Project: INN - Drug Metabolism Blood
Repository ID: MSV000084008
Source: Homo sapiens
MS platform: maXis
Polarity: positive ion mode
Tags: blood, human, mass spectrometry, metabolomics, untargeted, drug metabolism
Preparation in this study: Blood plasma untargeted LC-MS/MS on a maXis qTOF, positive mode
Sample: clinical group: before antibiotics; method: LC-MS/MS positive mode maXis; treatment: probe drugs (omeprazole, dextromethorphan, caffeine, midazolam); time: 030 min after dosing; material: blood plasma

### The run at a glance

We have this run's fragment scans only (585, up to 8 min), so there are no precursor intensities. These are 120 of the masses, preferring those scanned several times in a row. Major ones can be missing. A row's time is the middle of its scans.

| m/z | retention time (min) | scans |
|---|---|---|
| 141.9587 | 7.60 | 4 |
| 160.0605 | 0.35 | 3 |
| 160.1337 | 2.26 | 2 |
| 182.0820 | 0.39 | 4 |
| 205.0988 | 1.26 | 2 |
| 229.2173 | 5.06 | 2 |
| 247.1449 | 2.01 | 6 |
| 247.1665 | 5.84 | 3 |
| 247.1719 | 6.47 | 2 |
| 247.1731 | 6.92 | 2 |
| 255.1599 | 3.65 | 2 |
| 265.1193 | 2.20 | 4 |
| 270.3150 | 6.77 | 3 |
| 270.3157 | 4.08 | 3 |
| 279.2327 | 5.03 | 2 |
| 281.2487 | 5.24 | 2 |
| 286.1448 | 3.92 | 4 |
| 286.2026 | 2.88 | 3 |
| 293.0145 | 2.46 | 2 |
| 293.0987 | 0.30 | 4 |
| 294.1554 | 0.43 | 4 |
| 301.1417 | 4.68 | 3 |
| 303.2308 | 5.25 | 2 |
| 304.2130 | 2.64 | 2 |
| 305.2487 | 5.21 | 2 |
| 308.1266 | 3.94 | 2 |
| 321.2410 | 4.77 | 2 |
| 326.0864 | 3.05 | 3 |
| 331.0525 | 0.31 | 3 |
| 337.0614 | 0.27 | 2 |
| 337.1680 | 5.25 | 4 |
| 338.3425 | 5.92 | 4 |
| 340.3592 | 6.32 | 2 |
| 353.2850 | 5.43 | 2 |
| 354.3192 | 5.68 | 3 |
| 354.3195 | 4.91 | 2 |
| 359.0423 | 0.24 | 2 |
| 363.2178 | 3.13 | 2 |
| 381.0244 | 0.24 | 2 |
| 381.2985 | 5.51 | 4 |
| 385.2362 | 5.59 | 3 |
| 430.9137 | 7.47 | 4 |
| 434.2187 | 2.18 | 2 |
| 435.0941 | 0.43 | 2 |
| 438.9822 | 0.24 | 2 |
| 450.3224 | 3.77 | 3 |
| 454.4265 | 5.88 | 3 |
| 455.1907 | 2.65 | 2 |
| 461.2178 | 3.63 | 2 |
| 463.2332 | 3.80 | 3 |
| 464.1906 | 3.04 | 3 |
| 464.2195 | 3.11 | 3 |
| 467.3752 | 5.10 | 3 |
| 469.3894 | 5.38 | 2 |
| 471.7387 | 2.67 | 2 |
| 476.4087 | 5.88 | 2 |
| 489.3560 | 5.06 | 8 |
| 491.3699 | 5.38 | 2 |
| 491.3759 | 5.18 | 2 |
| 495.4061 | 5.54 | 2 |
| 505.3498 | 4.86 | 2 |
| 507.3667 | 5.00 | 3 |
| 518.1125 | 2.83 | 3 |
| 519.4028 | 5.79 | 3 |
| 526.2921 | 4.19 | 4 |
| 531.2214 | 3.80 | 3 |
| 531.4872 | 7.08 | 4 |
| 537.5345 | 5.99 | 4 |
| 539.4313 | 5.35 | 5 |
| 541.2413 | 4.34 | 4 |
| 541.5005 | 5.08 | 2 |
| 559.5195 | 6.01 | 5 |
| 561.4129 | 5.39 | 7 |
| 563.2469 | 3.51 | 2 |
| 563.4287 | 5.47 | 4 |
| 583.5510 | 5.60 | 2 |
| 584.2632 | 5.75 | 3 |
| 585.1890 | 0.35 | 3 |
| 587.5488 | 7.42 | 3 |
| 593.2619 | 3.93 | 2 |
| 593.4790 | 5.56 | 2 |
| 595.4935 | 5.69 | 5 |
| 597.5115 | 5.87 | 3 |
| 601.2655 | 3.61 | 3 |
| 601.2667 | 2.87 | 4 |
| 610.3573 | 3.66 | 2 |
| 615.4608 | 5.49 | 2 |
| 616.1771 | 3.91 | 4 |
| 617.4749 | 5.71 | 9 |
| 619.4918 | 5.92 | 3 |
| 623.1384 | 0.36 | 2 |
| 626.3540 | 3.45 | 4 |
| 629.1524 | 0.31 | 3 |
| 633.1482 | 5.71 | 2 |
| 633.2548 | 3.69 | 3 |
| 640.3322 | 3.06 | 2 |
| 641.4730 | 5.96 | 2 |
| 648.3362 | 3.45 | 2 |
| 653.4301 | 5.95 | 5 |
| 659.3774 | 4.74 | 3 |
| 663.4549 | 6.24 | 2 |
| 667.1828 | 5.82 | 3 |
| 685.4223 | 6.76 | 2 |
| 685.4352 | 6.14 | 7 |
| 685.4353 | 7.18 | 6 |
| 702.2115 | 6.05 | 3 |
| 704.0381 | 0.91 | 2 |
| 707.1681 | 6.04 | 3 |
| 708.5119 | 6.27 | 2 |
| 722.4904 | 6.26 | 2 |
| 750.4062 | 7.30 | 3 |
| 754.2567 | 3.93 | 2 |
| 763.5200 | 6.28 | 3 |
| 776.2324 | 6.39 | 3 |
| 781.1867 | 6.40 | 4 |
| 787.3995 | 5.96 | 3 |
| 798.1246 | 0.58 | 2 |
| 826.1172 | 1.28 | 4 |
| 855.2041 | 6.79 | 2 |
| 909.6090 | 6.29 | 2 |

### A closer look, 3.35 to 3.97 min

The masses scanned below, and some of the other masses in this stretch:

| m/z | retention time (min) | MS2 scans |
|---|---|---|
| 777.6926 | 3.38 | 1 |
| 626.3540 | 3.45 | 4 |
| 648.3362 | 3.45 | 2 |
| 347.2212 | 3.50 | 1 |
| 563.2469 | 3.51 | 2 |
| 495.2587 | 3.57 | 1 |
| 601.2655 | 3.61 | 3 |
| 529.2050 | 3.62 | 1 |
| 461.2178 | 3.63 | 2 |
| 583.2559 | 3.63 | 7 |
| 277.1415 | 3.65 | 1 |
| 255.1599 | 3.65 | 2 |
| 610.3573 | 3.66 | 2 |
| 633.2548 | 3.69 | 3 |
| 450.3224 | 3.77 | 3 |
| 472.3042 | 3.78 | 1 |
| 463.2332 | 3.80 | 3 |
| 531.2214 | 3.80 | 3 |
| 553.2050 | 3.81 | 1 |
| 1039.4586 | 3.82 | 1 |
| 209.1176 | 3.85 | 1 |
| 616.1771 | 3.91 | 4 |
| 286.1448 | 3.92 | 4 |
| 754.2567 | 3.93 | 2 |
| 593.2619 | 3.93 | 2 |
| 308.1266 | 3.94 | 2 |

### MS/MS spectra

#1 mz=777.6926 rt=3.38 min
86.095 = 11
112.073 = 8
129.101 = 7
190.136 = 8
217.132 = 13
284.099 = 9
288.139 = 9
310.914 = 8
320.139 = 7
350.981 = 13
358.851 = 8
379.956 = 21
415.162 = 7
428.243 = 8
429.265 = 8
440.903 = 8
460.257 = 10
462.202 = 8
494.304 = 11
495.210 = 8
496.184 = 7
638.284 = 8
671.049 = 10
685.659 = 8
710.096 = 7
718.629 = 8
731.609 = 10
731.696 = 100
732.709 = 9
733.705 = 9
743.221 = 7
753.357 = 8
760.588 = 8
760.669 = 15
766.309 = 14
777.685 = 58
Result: Losses from the precursor: NH3 to 760.669. By mass alone: 86.095 C5H12N+. Formula: undetermined. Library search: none.

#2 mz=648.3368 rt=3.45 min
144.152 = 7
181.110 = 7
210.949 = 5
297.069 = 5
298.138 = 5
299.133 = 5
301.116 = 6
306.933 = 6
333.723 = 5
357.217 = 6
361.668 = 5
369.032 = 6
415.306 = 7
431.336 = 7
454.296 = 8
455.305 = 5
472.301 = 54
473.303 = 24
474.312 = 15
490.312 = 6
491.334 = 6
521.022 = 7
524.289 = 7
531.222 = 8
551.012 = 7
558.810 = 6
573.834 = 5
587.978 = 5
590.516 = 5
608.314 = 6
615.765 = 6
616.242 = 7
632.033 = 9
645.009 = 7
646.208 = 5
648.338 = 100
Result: Ion C32H51NNaO11+, likely [M+Na]+ of C32H51NO11; structure open.
Possible structures for C32H51NO11 [M+Na]+ (probability): CC(CCC(=O)NCC(=O)O)C1CCC2C3CCC4CC(OC5OC(C(=O)O)C(O)C(O)C5O)CCC4(C)C3CC(O)C12C (in silico) (9%); Glycochenodeoxycholic acid 3-glucuronide, CC(CCC(=O)NCC(=O)O)C1CCC2C3C(O)CC4CC(OC5OC(C(=O)O)C(O)C(O)C5O)CCC4(C)C3CCC12C (6%); other (85%)
Annotated peaks: 299.133 C11H23O9+; 431.336 C24H47O6+; 455.305 C25H43O7+; 472.301 C26H43NNaO5+; 531.222 C26H36NaO10+; 648.338 precursor

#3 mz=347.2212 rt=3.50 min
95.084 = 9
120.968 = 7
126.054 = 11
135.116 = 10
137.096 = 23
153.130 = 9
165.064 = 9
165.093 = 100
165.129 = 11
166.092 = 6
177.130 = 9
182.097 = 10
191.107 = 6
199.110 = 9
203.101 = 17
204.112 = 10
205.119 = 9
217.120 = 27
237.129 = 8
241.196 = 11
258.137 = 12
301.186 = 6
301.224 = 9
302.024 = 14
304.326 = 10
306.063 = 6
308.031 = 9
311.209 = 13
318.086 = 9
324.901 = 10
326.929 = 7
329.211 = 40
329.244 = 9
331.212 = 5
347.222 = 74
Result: Ion C21H31O4+, likely [M+H]+ of C21H30O4; structure open.

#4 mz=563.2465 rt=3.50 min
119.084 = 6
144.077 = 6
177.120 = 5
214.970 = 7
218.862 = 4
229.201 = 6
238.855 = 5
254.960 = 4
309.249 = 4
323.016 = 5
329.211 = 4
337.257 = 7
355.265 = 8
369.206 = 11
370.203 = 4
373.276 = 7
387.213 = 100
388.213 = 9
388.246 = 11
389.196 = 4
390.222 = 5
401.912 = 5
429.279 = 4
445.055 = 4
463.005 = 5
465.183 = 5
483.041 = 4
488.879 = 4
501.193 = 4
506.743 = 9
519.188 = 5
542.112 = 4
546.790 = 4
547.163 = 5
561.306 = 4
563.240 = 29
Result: Ion formula probably C27H40NaO11+. A better scan would help confirm this.
Annotated peaks: 355.265 C24H35O2+; 373.276 C24H37O3+; 387.213 C21H32NaO5+; 519.188 C24H32NaO11+ (loss of C3H8); 563.240 precursor

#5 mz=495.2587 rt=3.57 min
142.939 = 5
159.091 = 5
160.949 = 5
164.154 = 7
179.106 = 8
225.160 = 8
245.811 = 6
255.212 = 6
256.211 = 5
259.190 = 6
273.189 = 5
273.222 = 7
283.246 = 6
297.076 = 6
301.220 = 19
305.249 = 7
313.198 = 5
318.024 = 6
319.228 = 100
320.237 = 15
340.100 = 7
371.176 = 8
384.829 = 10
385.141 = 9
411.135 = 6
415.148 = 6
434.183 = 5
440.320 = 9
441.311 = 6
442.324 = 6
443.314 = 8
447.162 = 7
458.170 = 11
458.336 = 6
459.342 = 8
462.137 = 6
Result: Ion formula probably C26H39O9+.
Annotated peaks: 179.106 C11H15O2+; 255.212 C19H27+; 259.190 C14H27O4+; 273.222 C19H29O+; 301.220 C20H29O2+; 305.249 C20H33O2+; 319.228 C20H31O3+

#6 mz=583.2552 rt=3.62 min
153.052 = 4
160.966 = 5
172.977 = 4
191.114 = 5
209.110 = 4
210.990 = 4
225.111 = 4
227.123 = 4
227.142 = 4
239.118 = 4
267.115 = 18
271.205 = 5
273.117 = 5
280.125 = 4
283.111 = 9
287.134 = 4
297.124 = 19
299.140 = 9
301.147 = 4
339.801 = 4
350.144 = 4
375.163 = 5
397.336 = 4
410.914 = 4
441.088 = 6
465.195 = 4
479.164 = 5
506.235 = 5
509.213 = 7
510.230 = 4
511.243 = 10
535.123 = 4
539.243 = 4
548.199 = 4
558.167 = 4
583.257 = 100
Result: Ion formula probably C33H35N4O6+.
Possible structures for C33H34N4O6 [M+H]+ (probability): C=CC1=C(C)C(=O)NC1=Cc1[nH]c(Cc2[nH]c3c(c2CCC(=O)O)C(C)C2=C(C=C)C(=O)NC2=C3)c(CCC(=O)O)c1C (10%); other (90%)
Annotated peaks: 153.052 C3H9N2O5+; 191.114 C6H15N4O3+; 227.123 C7H19N2O6+; 227.142 C16H19O+; 239.118 C15H15N2O+; 273.117 C10H17N4O5+; 287.134 C11H19N4O5+; 441.088 C23H13N4O6+; 465.195 C28H25N4O3+; 479.164 C29H23N2O5+; 510.230 C32H32NO5+ (loss of CH3N3O); 583.257 precursor

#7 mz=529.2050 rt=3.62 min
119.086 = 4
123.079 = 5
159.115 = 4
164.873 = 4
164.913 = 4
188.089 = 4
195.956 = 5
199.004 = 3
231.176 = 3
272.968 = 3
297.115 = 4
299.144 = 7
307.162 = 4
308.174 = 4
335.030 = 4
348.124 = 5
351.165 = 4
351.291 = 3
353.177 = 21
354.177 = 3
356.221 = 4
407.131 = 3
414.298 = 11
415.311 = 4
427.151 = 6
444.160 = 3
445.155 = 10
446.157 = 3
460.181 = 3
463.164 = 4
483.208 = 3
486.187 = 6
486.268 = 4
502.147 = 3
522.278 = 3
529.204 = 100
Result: Ion formula probably C26H34NaO10+. A better scan would help confirm this.

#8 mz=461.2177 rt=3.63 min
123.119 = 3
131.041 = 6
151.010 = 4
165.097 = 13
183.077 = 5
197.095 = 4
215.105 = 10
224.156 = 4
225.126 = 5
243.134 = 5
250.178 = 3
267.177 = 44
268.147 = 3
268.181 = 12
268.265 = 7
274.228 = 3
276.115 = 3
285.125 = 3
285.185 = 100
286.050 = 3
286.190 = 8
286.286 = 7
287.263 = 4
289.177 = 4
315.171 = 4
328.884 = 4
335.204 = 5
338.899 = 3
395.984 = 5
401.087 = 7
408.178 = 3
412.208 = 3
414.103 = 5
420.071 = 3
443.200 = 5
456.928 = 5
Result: Ion formula probably C25H33O8+.
Annotated peaks: 215.105 C14H15O2+; 225.126 C16H17O+; 267.177 C19H23O+; 285.185 C19H25O2+; 315.171 C23H23O+

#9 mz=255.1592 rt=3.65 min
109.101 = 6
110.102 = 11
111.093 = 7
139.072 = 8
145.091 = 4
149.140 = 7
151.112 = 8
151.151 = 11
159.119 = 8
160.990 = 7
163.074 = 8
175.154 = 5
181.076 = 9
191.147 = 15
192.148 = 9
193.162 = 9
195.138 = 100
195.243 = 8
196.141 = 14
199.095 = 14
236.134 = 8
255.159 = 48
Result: Ion formula probably C12H24NaO4+. A better scan would help confirm this.
Annotated peaks: 109.101 C8H13+; 139.072 C6H12NaO2+; 151.112 C10H15O+; 195.138 C12H19O2+; 199.095 C8H16NaO4+ (loss of C4H8); 255.159 precursor

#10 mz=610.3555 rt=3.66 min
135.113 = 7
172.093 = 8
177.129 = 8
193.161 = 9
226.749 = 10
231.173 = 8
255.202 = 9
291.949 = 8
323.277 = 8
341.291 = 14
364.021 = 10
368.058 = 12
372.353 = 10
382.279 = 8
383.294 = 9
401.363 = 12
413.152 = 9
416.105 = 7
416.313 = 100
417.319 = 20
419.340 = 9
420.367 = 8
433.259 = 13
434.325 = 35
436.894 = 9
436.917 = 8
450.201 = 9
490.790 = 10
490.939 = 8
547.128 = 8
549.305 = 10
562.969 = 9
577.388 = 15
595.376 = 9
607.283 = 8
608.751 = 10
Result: Ion C32H52NO10+, likely [M+H]+ of C32H51NO10; structure open. A better scan would help confirm this.
Possible structures for C32H51NO10 [M+H]+ (probability): CC(CCC(=O)NCC(=O)O)C1CCC2C3CCC4CC(OC5OC(C(=O)O)C(O)C(O)C5O)CCC4(C)C3CCC12C (35%); other (65%)
Annotated peaks: 177.129 C12H17O+; 193.161 C13H21O+; 231.173 C16H23O+; 382.279 C18H40NO7+; 383.294 C26H39O2+; 416.313 C26H42NO3+; 433.259 C25H37O6+; 434.325 C26H44NO4+; 549.305 C30H45O9+ (loss of C2H7NO)

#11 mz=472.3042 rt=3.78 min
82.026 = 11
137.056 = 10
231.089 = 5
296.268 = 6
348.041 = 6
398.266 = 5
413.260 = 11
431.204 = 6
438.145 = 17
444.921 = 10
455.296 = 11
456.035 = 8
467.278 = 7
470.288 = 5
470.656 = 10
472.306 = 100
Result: Ion formula C26H43NNaO5+; adduct and structure open. Another ion of the same compound would help confirm this.

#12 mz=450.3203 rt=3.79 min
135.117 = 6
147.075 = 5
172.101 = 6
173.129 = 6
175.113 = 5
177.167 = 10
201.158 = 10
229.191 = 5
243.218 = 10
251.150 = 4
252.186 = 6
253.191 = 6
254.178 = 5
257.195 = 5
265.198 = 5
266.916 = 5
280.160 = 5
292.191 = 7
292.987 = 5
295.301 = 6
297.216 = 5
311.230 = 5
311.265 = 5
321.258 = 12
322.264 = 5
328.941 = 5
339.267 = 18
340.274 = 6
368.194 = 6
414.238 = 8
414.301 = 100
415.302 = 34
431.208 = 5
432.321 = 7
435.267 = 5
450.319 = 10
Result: [M+H]+ of C26H43NO5; probably glycodeoxycholic acid, CC(CCC(=O)NCC(=O)O)C1CCC2C3CCC4CC(O)CCC4(C)C3CC(O)C12C or a near isomer. Likely class: Steroids and steroid derivatives.
Possible structures for C26H43NO5 [M+H]+ (probability): glycodeoxycholic acid, CC(CCC(=O)NCC(=O)O)C1CCC2C3CCC4CC(O)CCC4(C)C3CC(O)C12C (36%); Glycohyodeoxycholic acid, CC(CCC(=O)NCC(=O)O)C1CCC2C3CC(O)C4CC(O)CCC4(C)C3CCC12C (6%); CC(CCC(=O)NCC(=O)O)C1CCC2C3C(O)CC4C(O)CCCC4(C)C3CCC12C (4%); other (54%)
Annotated peaks: 135.117 C10H15+; 175.113 C12H15O+; 254.178 C14H24NO3+; 265.198 C13H29O5+; 292.191 C17H26NO3+; 295.301 C20H39O+; 321.258 C24H33+; 339.267 C24H35O+; 414.301 C26H40NO3+ (loss of 2 H2O); 450.319 precursor

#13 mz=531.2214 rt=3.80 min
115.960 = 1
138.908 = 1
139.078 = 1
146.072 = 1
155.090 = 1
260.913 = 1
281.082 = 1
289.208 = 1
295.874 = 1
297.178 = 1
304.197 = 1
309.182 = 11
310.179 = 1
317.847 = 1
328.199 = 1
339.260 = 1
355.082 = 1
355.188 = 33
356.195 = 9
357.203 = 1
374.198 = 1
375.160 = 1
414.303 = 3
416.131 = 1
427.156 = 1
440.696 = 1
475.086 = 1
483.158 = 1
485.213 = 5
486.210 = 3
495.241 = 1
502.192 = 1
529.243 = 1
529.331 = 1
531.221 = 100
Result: Ion C26H36NaO10+, likely [M+Na]+ of C26H36O10; structure open.
Annotated peaks: 355.188 C20H28NaO4+; 485.213 C25H34NaO8+ (loss of CH2O2); 531.221 precursor

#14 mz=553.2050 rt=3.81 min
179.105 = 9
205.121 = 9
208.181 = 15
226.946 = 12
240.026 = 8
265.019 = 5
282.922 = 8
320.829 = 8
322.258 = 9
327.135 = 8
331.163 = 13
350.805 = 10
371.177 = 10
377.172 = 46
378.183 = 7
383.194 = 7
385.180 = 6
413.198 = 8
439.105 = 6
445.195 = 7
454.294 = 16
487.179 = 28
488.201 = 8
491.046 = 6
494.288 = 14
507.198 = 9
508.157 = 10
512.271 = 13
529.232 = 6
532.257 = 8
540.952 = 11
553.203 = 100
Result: Appears at about the same time as scan 13, and together they fit one molecule, C26H36O10, as [M+Na]+ there and [M+2Na-H]+ here. From this scan alone: Losses from the precursor: CH2O2 to 507.198, C6H8O6 to 377.172. Formula: undetermined. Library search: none.

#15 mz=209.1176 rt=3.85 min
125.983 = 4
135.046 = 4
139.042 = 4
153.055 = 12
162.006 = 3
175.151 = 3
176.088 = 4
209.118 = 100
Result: Ion formula C12H17O3+; adduct and structure open. A better scan would help confirm this.

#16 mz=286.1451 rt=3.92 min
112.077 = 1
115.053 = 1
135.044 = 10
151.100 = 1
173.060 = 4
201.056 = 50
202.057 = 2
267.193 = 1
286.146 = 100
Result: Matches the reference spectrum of Piperine. Formula C17H19NO3, ion [M+H]+, structure O=C(C=CC=Cc1ccc2c(c1)OCO2)N1CCCCC1. Compound class: Alkaloids and derivatives.
Annotated peaks: 112.077 C6H10NO+ from *C(=O)N1CCCCC1; 115.053 C9H7+; 135.044 C8H7O2+; 173.060 C11H9O2+ from *C=CC=Cc1ccc2c(c1)OCO2; 201.056 C12H9O3+ from *C(=O)C=CC=Cc1ccc2c(c1)OCO2; 286.146 precursor

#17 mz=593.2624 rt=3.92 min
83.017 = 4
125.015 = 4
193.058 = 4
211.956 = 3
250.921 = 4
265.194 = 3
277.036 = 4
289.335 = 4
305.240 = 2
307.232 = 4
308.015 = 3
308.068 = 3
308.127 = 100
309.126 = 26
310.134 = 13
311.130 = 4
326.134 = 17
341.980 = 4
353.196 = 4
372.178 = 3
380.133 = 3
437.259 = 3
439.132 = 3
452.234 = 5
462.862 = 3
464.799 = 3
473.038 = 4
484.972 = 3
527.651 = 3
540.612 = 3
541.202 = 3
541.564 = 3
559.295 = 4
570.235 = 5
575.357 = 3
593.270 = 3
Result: Comes out with scan 16, and together they fit one molecule, C17H19NO3, as [M+H]+ there and [2M+Na]+ here. So this ion is probably C34H38N2NaO6+.
Annotated peaks: 326.134 C17H21NNaO4+; 452.234 C32H31NNa+

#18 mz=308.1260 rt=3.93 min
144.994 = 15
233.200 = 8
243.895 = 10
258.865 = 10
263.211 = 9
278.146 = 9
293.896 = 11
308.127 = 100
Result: Elutes with scan 16, and together they fit one molecule, C17H19NO3, as [M+H]+ there and [M+Na]+ here. That would make the ion C17H19NNaO3+.

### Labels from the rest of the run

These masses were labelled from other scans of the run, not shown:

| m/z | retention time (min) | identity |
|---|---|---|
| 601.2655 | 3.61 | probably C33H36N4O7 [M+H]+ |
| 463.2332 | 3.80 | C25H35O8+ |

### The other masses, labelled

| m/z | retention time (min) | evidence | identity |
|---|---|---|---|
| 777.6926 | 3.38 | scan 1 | unknown |
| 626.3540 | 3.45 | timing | probably [M+H]+ of the molecule that gives 648.3362 (C32H51NO11) |
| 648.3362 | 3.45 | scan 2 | probably C32H51NO11 [M+Na]+ |
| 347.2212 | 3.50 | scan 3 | probably C21H30O4 [M+H]+ |
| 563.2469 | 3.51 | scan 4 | tentatively C27H40NaO11+ |
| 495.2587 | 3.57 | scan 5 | tentatively C26H39O9+ |
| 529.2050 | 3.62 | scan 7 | tentatively C26H34NaO10+ |
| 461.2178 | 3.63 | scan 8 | tentatively C25H33O8+ |
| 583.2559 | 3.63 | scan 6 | tentatively C33H35N4O6+ |
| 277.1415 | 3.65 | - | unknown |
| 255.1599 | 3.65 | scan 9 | tentatively C12H24NaO4+ |
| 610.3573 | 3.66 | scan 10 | probably C32H51NO10 [M+H]+ |
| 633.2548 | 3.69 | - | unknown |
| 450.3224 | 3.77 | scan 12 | likely glycodeoxycholic acid or an isomer, C26H43NO5 [M+H]+ |
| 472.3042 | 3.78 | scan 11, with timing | probably [M+Na]+ of the molecule that gives 450.3224 (likely glycodeoxycholic acid or an isomer) |
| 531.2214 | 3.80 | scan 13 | probably C26H36O10 [M+Na]+ |
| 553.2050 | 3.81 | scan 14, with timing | probably [M+2Na-H]+ of the molecule that gives 531.2214 (C26H36O10) |
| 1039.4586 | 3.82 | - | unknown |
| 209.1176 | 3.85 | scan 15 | probably C12H17O3+ |
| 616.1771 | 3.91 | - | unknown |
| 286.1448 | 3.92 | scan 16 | putatively Piperine, C17H19NO3 [M+H]+ |
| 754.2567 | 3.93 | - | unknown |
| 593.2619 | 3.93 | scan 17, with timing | probably [2M+Na]+ of the molecule that gives 286.1448 (putatively Piperine) |
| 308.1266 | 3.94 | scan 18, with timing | probably [M+Na]+ of the molecule that gives 286.1448 (putatively Piperine) |

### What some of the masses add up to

- At 3.45 min, 2 masses probably come from one molecule, C32H51NO11: 648.3362 [M+Na]+ and 626.3540 [M+H]+.
- At 3.77 min, 2 masses probably come from one molecule, likely glycodeoxycholic acid or an isomer (C26H43NO5): 450.3224 [M+H]+ and 472.3042 [M+Na]+.
- At 3.80 min, 2 masses probably come from one molecule, C26H36O10: 531.2214 [M+Na]+ and 553.2050 [M+2Na-H]+.
- At 3.92 min, 3 masses probably come from one molecule, putatively Piperine (C17H19NO3): 286.1448 [M+H]+, 308.1266 [M+Na]+ and 593.2619 [2M+Na]+.